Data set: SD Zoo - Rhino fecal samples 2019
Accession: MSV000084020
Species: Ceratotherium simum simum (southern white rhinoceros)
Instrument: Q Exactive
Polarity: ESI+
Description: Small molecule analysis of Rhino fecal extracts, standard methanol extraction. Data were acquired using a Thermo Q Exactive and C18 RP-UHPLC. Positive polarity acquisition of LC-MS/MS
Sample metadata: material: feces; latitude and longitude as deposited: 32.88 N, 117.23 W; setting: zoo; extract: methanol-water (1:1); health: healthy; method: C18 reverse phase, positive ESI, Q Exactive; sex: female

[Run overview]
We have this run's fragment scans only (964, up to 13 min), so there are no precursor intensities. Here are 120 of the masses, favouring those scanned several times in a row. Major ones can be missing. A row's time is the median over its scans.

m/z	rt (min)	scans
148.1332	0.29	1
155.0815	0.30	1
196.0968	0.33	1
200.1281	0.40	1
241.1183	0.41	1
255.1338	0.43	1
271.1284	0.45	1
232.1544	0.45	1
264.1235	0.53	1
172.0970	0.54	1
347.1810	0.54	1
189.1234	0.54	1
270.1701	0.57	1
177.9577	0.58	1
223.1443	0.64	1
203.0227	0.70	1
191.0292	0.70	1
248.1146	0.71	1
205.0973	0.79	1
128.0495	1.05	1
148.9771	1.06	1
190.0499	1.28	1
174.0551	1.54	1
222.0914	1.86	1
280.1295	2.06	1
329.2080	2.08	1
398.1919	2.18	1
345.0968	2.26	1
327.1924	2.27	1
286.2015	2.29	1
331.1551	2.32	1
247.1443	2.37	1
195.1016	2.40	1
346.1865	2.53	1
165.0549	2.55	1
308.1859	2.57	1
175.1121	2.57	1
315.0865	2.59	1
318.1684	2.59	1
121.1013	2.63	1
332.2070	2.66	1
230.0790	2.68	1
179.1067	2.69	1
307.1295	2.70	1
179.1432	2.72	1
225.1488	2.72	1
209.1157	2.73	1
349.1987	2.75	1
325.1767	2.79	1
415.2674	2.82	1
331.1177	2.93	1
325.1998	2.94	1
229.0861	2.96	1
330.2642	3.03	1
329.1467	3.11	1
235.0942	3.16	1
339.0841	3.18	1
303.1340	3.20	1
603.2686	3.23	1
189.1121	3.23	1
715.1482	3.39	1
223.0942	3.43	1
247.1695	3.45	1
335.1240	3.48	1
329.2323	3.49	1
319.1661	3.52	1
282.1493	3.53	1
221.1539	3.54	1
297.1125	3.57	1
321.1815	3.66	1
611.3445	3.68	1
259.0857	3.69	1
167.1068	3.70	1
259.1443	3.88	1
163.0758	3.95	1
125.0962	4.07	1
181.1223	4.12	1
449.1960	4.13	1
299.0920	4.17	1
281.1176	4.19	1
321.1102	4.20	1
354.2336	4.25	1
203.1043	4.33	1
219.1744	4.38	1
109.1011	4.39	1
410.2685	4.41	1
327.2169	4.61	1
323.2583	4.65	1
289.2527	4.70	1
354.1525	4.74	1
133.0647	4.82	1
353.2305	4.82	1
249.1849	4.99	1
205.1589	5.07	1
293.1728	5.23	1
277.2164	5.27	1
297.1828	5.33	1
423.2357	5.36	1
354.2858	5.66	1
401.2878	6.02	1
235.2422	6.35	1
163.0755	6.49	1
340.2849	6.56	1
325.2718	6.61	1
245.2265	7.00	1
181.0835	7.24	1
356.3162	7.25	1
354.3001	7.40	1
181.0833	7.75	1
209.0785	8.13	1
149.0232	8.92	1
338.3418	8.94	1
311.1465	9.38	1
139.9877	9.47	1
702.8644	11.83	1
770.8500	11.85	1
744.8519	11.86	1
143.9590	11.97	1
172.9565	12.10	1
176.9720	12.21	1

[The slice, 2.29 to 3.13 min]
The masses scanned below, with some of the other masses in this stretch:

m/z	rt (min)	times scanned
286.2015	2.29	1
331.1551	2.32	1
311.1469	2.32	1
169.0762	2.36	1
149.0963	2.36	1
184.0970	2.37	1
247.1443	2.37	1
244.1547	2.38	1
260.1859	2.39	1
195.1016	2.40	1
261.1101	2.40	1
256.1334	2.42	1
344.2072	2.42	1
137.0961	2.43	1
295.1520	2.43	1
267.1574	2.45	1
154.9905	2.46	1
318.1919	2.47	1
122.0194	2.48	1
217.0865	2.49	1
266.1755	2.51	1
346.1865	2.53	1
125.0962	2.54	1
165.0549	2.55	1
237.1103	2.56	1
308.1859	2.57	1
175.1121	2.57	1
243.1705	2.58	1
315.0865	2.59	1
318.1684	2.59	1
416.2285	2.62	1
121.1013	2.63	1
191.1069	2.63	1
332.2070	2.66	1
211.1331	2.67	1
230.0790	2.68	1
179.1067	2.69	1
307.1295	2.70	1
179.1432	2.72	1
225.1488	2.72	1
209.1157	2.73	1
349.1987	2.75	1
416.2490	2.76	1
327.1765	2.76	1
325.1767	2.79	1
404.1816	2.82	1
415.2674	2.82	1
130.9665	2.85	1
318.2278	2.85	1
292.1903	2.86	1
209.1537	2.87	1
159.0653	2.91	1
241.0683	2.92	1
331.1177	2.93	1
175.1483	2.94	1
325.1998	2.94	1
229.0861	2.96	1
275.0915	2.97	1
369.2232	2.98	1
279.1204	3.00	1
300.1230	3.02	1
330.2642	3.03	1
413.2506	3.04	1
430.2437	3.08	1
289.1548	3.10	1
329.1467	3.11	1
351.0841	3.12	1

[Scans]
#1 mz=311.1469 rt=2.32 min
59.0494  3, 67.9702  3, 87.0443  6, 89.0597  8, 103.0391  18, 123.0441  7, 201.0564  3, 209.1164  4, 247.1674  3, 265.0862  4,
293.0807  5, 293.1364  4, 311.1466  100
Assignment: Best ion formula, uncertain: C14H24NaO6+. This ion alone may not settle the call.
Peak assignments: 59.0494 = C3H7O+ | 87.0443 = C4H7O2+ | 89.0597 = C4H9O2+ | 103.0391 = C4H7O3+ | 123.0441 = C7H7O2+ | 293.1364 = C14H22NaO5+ | 311.1466 = C14H24NaO6+ precursor

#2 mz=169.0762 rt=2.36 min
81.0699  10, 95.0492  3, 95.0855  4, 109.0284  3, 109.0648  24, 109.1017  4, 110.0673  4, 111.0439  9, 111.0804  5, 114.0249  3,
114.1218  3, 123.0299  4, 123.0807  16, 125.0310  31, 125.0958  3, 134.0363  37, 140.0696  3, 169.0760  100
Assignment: Low-mass fragments fit 95.0855 C7H11+, 81.0699 C6H9+. No formula scored well. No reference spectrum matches.

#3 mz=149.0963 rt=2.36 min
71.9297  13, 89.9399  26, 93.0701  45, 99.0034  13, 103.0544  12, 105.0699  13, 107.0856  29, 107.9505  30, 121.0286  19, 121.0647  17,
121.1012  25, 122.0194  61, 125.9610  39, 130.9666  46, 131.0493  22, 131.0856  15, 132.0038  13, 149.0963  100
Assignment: The ion is C10H13O+.

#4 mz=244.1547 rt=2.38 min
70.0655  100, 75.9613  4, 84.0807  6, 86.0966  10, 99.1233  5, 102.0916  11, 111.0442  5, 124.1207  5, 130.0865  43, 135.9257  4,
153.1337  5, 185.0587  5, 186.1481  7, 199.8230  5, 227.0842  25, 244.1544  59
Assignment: Best ion formula, uncertain: C12H22NO4+.
Peak assignments: 70.0655 = C4H8N+ | 84.0807 = C5H10N+ | 86.0966 = C5H12N+ | 102.0916 = C5H12NO+ | 111.0442 = C6H7O2+ | 130.0865 = C6H12NO2+ | 186.1481 = C10H20NO2+ | 244.1544 = C12H22NO4+ precursor

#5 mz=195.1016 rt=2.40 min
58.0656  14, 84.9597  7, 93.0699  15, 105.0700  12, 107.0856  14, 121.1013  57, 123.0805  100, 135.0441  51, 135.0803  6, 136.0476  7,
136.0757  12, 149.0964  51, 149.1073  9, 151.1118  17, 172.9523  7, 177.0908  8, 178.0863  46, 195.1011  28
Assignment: C11H15O3+; most likely C11H14O3 as [M+H]+. No structure assigned.
Peak assignments: 93.0699 = C7H9+ | 105.0700 = C8H9+ | 107.0856 = C8H11+ | 121.1013 = C9H13+ | 123.0805 = C8H11O+ | 135.0441 = C8H7O2+ | 135.0803 = C9H11O+ | 149.0964 = C10H13O+ | 151.1118 = C10H15O+ | 177.0908 = C11H13O2+ | 195.1011 = C11H15O3+ precursor

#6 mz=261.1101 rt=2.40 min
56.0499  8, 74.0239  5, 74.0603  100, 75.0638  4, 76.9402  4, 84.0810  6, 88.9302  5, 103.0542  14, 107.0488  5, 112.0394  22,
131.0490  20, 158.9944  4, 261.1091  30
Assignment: Low-mass fragments fit 131.0490 C9H7O+, 112.0394 C5H6NO2+, 107.0488 C7H7O+, 103.0542 C8H7+, 84.0810 C5H10N+, 74.0603 C3H8NO+, 56.0499 C3H6N+. No formula scored well. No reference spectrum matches.

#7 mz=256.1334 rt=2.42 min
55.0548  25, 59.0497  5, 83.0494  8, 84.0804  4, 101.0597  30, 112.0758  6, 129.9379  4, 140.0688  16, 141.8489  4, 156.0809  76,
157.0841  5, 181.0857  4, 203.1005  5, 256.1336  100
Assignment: C16H18NO2+; most likely C16H18NO2 as [M]+. No structure assigned.
Peak assignments: 55.0548 = C4H7+ | 59.0497 = C3H7O+ | 83.0494 = C5H7O+ | 84.0804 = C5H10N+ | 101.0597 = C5H9O2+ | 112.0758 = C6H10NO+ | 156.0809 = C11H10N+ | 256.1336 = C16H18NO2+ precursor
Possible structures for C16H18NO2 [M]+ (probability): O=C(O)CCCC[n+]1ccc(-c2ccccc2)cc1 (in silico) 0.18 | O=C(O)CCCC[n+]1cccc(-c2ccccc2)c1 (in silico) 0.03 | not listed 0.79

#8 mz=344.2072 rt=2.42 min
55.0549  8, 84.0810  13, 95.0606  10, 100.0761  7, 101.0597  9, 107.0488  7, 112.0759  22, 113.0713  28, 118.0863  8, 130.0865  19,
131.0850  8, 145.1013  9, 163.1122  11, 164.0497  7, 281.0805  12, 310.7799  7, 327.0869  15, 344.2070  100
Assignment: Best ion formula, uncertain: C17H30NO6+. This ion alone may not settle the call.
Peak assignments: 55.0549 = C4H7+ | 84.0810 = C5H10N+ | 100.0761 = C5H10NO+ | 101.0597 = C5H9O2+ | 107.0488 = C7H7O+ | 112.0759 = C6H10NO+ | 118.0863 = C5H12NO2+ | 130.0865 = C6H12NO2+ | 131.0850 = C10H11+ | 145.1013 = C11H13+ | 163.1122 = C11H15O+ | 344.2070 = C17H30NO6+ precursor

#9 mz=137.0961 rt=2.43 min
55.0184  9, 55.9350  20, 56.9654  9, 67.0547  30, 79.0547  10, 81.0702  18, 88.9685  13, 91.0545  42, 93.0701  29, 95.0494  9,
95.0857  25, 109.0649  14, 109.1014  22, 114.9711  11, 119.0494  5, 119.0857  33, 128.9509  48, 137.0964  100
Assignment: The ion is C9H13O+.
Peak assignments: 55.0184 = C3H3O+ | 67.0547 = C5H7+ | 79.0547 = C6H7+ | 81.0702 = C6H9+ | 91.0545 = C7H7+ | 93.0701 = C7H9+ | 95.0494 = C6H7O+ | 95.0857 = C7H11+ | 109.0649 = C7H9O+ | 109.1014 = C8H13+ | 119.0857 = C9H11+ | 137.0964 = C9H13O+ precursor
Possible structures for C9H12O [M+H]+ (probability): 1-(cyclopenten-1-yl)but-3-en-2-one, C=CC(=O)CC1=CCCC1 0.06 | nonatrienal, CCC=CC=CC=CC=O 0.05 | not listed 0.89

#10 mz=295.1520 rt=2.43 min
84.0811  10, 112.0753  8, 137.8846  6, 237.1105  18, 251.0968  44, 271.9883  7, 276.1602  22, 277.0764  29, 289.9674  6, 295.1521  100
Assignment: Low-mass fragments fit 112.0753 C6H10NO+, 84.0811 C5H10N+. Commonly read as 84.0811 (lysine or pipecolate immonium), though other structures fit. No formula scored well. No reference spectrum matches.

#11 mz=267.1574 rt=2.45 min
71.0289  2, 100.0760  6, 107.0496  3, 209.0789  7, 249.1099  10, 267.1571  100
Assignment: Best ion formula, uncertain: C13H24NaO4+. A better scan would help confirm this.

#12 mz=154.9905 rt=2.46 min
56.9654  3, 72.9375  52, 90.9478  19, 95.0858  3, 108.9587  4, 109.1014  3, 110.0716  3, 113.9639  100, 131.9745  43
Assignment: Reads as inorganic or metal-containing ion.

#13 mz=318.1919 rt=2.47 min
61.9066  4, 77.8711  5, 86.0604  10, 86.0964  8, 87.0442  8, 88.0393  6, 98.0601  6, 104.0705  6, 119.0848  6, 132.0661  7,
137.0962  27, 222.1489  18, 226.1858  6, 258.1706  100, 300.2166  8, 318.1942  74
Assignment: Losses from the precursor: C2H4O2 to 258.1706. Low-mass fragments fit 137.0962 C9H13O+, 132.0661 C5H10NO3+, 104.0705 C4H10NO2+, 98.0601 C5H8NO+, 88.0393 C3H6NO2+, 87.0442 C4H7O2+, 86.0964 C5H12N+, 86.0604 C4H8NO+. Formula candidates: C15H28NO6+, score 0.48. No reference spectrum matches.

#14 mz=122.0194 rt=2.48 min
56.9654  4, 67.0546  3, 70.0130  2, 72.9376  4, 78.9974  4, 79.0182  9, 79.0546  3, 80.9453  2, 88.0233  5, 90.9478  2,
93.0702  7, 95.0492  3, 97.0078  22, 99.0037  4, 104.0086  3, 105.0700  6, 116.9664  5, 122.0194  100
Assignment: Losses from the precursor: H2O to 104.0086. No formula scored well. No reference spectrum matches.

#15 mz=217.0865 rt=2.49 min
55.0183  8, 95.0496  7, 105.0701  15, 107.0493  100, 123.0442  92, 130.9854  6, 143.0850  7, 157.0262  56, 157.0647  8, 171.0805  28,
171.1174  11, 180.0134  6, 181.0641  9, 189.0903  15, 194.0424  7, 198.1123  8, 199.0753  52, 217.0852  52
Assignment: Best ion formula, uncertain: C13H13O3+.
Peak assignments: 55.0183 = C3H3O+ | 95.0496 = C6H7O+ | 105.0701 = C8H9+ | 107.0493 = C7H7O+ | 123.0442 = C7H7O2+ | 143.0850 = C11H11+ | 157.0647 = C11H9O+ | 171.0805 = C12H11O+ | 181.0641 = C13H9O+ | 189.0903 = C12H13O2+ | 199.0753 = C13H11O2+ | 217.0852 = C13H13O3+ precursor

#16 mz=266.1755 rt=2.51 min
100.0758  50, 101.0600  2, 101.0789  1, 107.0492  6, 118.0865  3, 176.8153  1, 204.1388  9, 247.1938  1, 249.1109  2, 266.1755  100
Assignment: C15H24NO3+; most likely C15H23NO3 as [M+H]+. No structure assigned.
Peak assignments: 100.0758 = C5H10NO+ | 107.0492 = C7H7O+ | 118.0865 = C5H12NO2+ | 204.1388 = C13H18NO+ | 266.1755 = C15H24NO3+ precursor

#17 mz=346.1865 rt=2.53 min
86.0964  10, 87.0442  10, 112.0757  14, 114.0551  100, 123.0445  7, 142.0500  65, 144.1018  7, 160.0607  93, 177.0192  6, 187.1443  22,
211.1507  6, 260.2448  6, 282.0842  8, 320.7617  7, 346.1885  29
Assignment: Best ion formula, uncertain: C16H28NO7+. This spectrum alone may not be enough to confirm it.
Peak assignments: 87.0442 = C4H7O2+ | 123.0445 = C7H7O2+ | 160.0607 = C6H10NO4+ | 177.0192 = C9H5O4+ | 346.1885 = C16H28NO7+ precursor

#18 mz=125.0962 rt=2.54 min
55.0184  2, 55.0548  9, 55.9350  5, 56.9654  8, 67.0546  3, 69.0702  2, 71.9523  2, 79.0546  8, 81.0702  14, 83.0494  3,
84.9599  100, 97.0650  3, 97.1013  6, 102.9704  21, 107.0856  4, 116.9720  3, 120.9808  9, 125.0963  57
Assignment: C8H13O+; most likely C8H12O as [M+H]+. No structure assigned. Much of the strong signal is not assigned to this ion.

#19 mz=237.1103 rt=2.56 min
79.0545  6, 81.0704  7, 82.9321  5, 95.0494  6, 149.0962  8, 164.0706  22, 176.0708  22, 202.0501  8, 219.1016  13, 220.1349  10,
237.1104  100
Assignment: Low-mass fragments fit 149.0962 C10H13O+, 95.0494 C6H7O+, 81.0704 C6H9+, 79.0545 C6H7+. No formula scored well. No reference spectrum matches.

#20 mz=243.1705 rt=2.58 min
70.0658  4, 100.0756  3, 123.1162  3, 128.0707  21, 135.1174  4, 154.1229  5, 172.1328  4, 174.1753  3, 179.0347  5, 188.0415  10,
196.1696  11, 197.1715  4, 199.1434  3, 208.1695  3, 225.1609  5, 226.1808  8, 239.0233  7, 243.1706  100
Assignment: The ion is C12H23N2O3+.
Peak assignments: 70.0658 = C4H8N+ | 100.0756 = C5H10NO+ | 123.1162 = C9H15+ | 128.0707 = C6H10NO2+ | 135.1174 = C10H15+ | 154.1229 = C9H16NO+ | 172.1328 = C9H18NO2+ | 199.1434 = C10H19N2O2+ | 225.1609 = C12H21N2O2+ | 243.1706 = C12H23N2O3+ precursor

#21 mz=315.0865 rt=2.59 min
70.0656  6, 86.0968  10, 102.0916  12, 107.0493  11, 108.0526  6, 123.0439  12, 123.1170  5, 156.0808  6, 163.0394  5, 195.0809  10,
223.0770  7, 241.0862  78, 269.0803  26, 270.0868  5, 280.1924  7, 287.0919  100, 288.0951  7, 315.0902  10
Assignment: The ion is C17H15O6+.
Peak assignments: 107.0493 = C7H7O+ | 123.0439 = C7H7O2+ | 163.0394 = C9H7O3+ | 195.0809 = C14H11O+ | 241.0862 = C15H13O3+ | 269.0803 = C16H13O4+ | 287.0919 = C16H15O5+ | 315.0902 = C17H15O6+ precursor

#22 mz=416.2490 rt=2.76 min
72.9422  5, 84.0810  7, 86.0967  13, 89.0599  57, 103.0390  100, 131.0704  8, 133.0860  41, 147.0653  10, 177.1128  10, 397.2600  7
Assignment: C17H38NO10+; most likely C17H34O10 as [M+NH4]+. No structure assigned.
Peak assignments: 89.0599 = C4H9O2+ | 103.0390 = C4H7O3+ | 131.0704 = C6H11O3+ | 133.0860 = C6H13O3+ | 147.0653 = C6H11O4+ | 177.1128 = C8H17O4+
Possible structures for C17H34O10 [M+NH4]+ (probability): COC(=O)COCCOCCOCCOCCOCCOCCOCCO 0.37 | O=C(O)CCOCCOCCOCCOCCOCCOCCOCCO 0.07 | not listed 0.56

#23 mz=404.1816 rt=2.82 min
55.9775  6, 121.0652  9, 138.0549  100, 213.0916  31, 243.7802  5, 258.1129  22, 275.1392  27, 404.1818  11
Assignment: Losses from the precursor: C5H7NO3 to 275.1392. Formula candidates: C20H26N3O6+, score 0.80; C16H32NNaO7P+, score 0.08. Top candidate: [M+H]+ of C20H25N3O6. Under C20H26N3O6+: assigned ions: 275.1392 C15H19N2O3+, 258.1129 C15H16NO3+, 213.0916 C14H13O2+, 138.0549 C7H8NO2+, 121.0652 C8H9O+. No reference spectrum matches.

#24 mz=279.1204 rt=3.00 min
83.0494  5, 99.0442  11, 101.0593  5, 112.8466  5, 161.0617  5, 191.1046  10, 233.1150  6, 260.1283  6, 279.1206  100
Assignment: The ion is C13H20NaO5+. This ion alone may not settle the call.
Peak assignments: 83.0494 = C5H7O+ | 99.0442 = C5H7O2+ | 101.0593 = C5H9O2+ | 191.1046 = C10H16NaO2+ | 233.1150 = C12H18NaO3+ | 279.1206 = C13H20NaO5+ precursor

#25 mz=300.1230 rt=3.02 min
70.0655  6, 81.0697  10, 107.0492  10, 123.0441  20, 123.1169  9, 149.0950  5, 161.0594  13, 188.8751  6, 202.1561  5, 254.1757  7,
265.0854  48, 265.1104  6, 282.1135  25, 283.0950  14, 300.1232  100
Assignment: The ion is C17H18NO4+.
Peak assignments: 70.0655 = C4H8N+ | 81.0697 = C6H9+ | 107.0492 = C7H7O+ | 123.0441 = C7H7O2+ | 161.0594 = C10H9O2+ | 265.0854 = C17H13O3+ | 265.1104 = C17H15NO2+• | 282.1135 = C17H16NO3+ | 300.1232 = C17H18NO4+ precursor

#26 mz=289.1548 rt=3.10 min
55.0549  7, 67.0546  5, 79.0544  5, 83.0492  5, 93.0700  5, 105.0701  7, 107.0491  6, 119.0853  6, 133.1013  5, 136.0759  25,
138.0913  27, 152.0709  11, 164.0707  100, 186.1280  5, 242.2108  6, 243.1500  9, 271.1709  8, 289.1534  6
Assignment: The ion is C16H21N2O3+.
Peak assignments: 55.0549 = C4H7+ | 67.0546 = C5H7+ | 79.0544 = C6H7+ | 83.0492 = C5H7O+ | 93.0700 = C7H9+ | 105.0701 = C8H9+ | 107.0491 = C7H7O+ | 119.0853 = C9H11+ | 133.1013 = C10H13+ | 136.0759 = C8H10NO+ | 138.0913 = C8H12NO+ | 152.0709 = C8H10NO2+ | 164.0707 = C9H10NO2+ | 186.1280 = C13H16N+ | 243.1500 = C15H19N2O+ | 289.1534 = C16H21N2O3+ precursor

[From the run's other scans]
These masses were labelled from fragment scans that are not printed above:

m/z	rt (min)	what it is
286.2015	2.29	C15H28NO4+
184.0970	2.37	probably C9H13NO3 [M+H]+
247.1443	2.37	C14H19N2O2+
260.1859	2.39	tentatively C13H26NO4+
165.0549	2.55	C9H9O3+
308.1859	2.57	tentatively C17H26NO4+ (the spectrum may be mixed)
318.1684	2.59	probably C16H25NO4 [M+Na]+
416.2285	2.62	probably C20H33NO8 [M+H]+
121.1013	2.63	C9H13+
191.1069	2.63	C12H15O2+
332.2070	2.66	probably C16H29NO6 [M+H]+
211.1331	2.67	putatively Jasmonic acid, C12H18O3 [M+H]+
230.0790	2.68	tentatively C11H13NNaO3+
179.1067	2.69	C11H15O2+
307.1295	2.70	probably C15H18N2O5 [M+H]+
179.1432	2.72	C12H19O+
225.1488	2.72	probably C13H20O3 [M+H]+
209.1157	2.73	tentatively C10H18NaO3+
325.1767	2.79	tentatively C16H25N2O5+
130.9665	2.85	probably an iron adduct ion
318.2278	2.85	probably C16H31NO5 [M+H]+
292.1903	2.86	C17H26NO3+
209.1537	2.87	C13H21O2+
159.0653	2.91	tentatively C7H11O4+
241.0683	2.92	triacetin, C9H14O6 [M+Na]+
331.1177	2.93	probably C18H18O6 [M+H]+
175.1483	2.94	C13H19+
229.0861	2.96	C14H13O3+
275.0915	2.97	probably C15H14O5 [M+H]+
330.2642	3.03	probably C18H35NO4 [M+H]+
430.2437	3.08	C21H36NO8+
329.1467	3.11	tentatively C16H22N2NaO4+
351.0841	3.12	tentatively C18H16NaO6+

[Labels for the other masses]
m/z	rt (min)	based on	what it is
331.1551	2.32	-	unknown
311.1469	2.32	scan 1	tentatively C14H24NaO6+
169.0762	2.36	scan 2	unknown
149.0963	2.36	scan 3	probably C10H13O+
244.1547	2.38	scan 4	tentatively C12H22NO4+
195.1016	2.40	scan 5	probably C11H14O3 [M+H]+
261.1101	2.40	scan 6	unknown
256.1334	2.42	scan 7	probably C16H18NO2 [M]+
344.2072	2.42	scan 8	tentatively C17H30NO6+
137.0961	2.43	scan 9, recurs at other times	C9H13O+ (perhaps background, or a peak's tail)
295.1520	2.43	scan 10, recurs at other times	unknown (perhaps background, or a peak's tail)
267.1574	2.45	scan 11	tentatively C13H24NaO4+
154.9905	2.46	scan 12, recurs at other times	probably an inorganic or metal-containing ion (perhaps background, or a peak's tail)
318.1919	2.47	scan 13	unknown
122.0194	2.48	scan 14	unknown
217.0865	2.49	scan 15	tentatively C13H13O3+
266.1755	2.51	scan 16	probably C15H23NO3 [M+H]+
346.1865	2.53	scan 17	tentatively C16H28NO7+
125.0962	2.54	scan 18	probably C8H12O [M+H]+ (the spectrum may be mixed)
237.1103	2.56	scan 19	unknown
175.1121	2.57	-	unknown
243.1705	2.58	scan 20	C12H23N2O3+
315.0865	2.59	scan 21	C17H15O6+
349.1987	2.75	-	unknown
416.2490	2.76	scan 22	probably C17H34O10 [M+NH4]+
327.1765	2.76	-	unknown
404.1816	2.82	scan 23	unknown
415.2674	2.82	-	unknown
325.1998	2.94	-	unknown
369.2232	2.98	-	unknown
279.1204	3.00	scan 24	probably C13H20NaO5+
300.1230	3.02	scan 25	C17H18NO4+
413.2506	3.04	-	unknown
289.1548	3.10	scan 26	C16H21N2O3+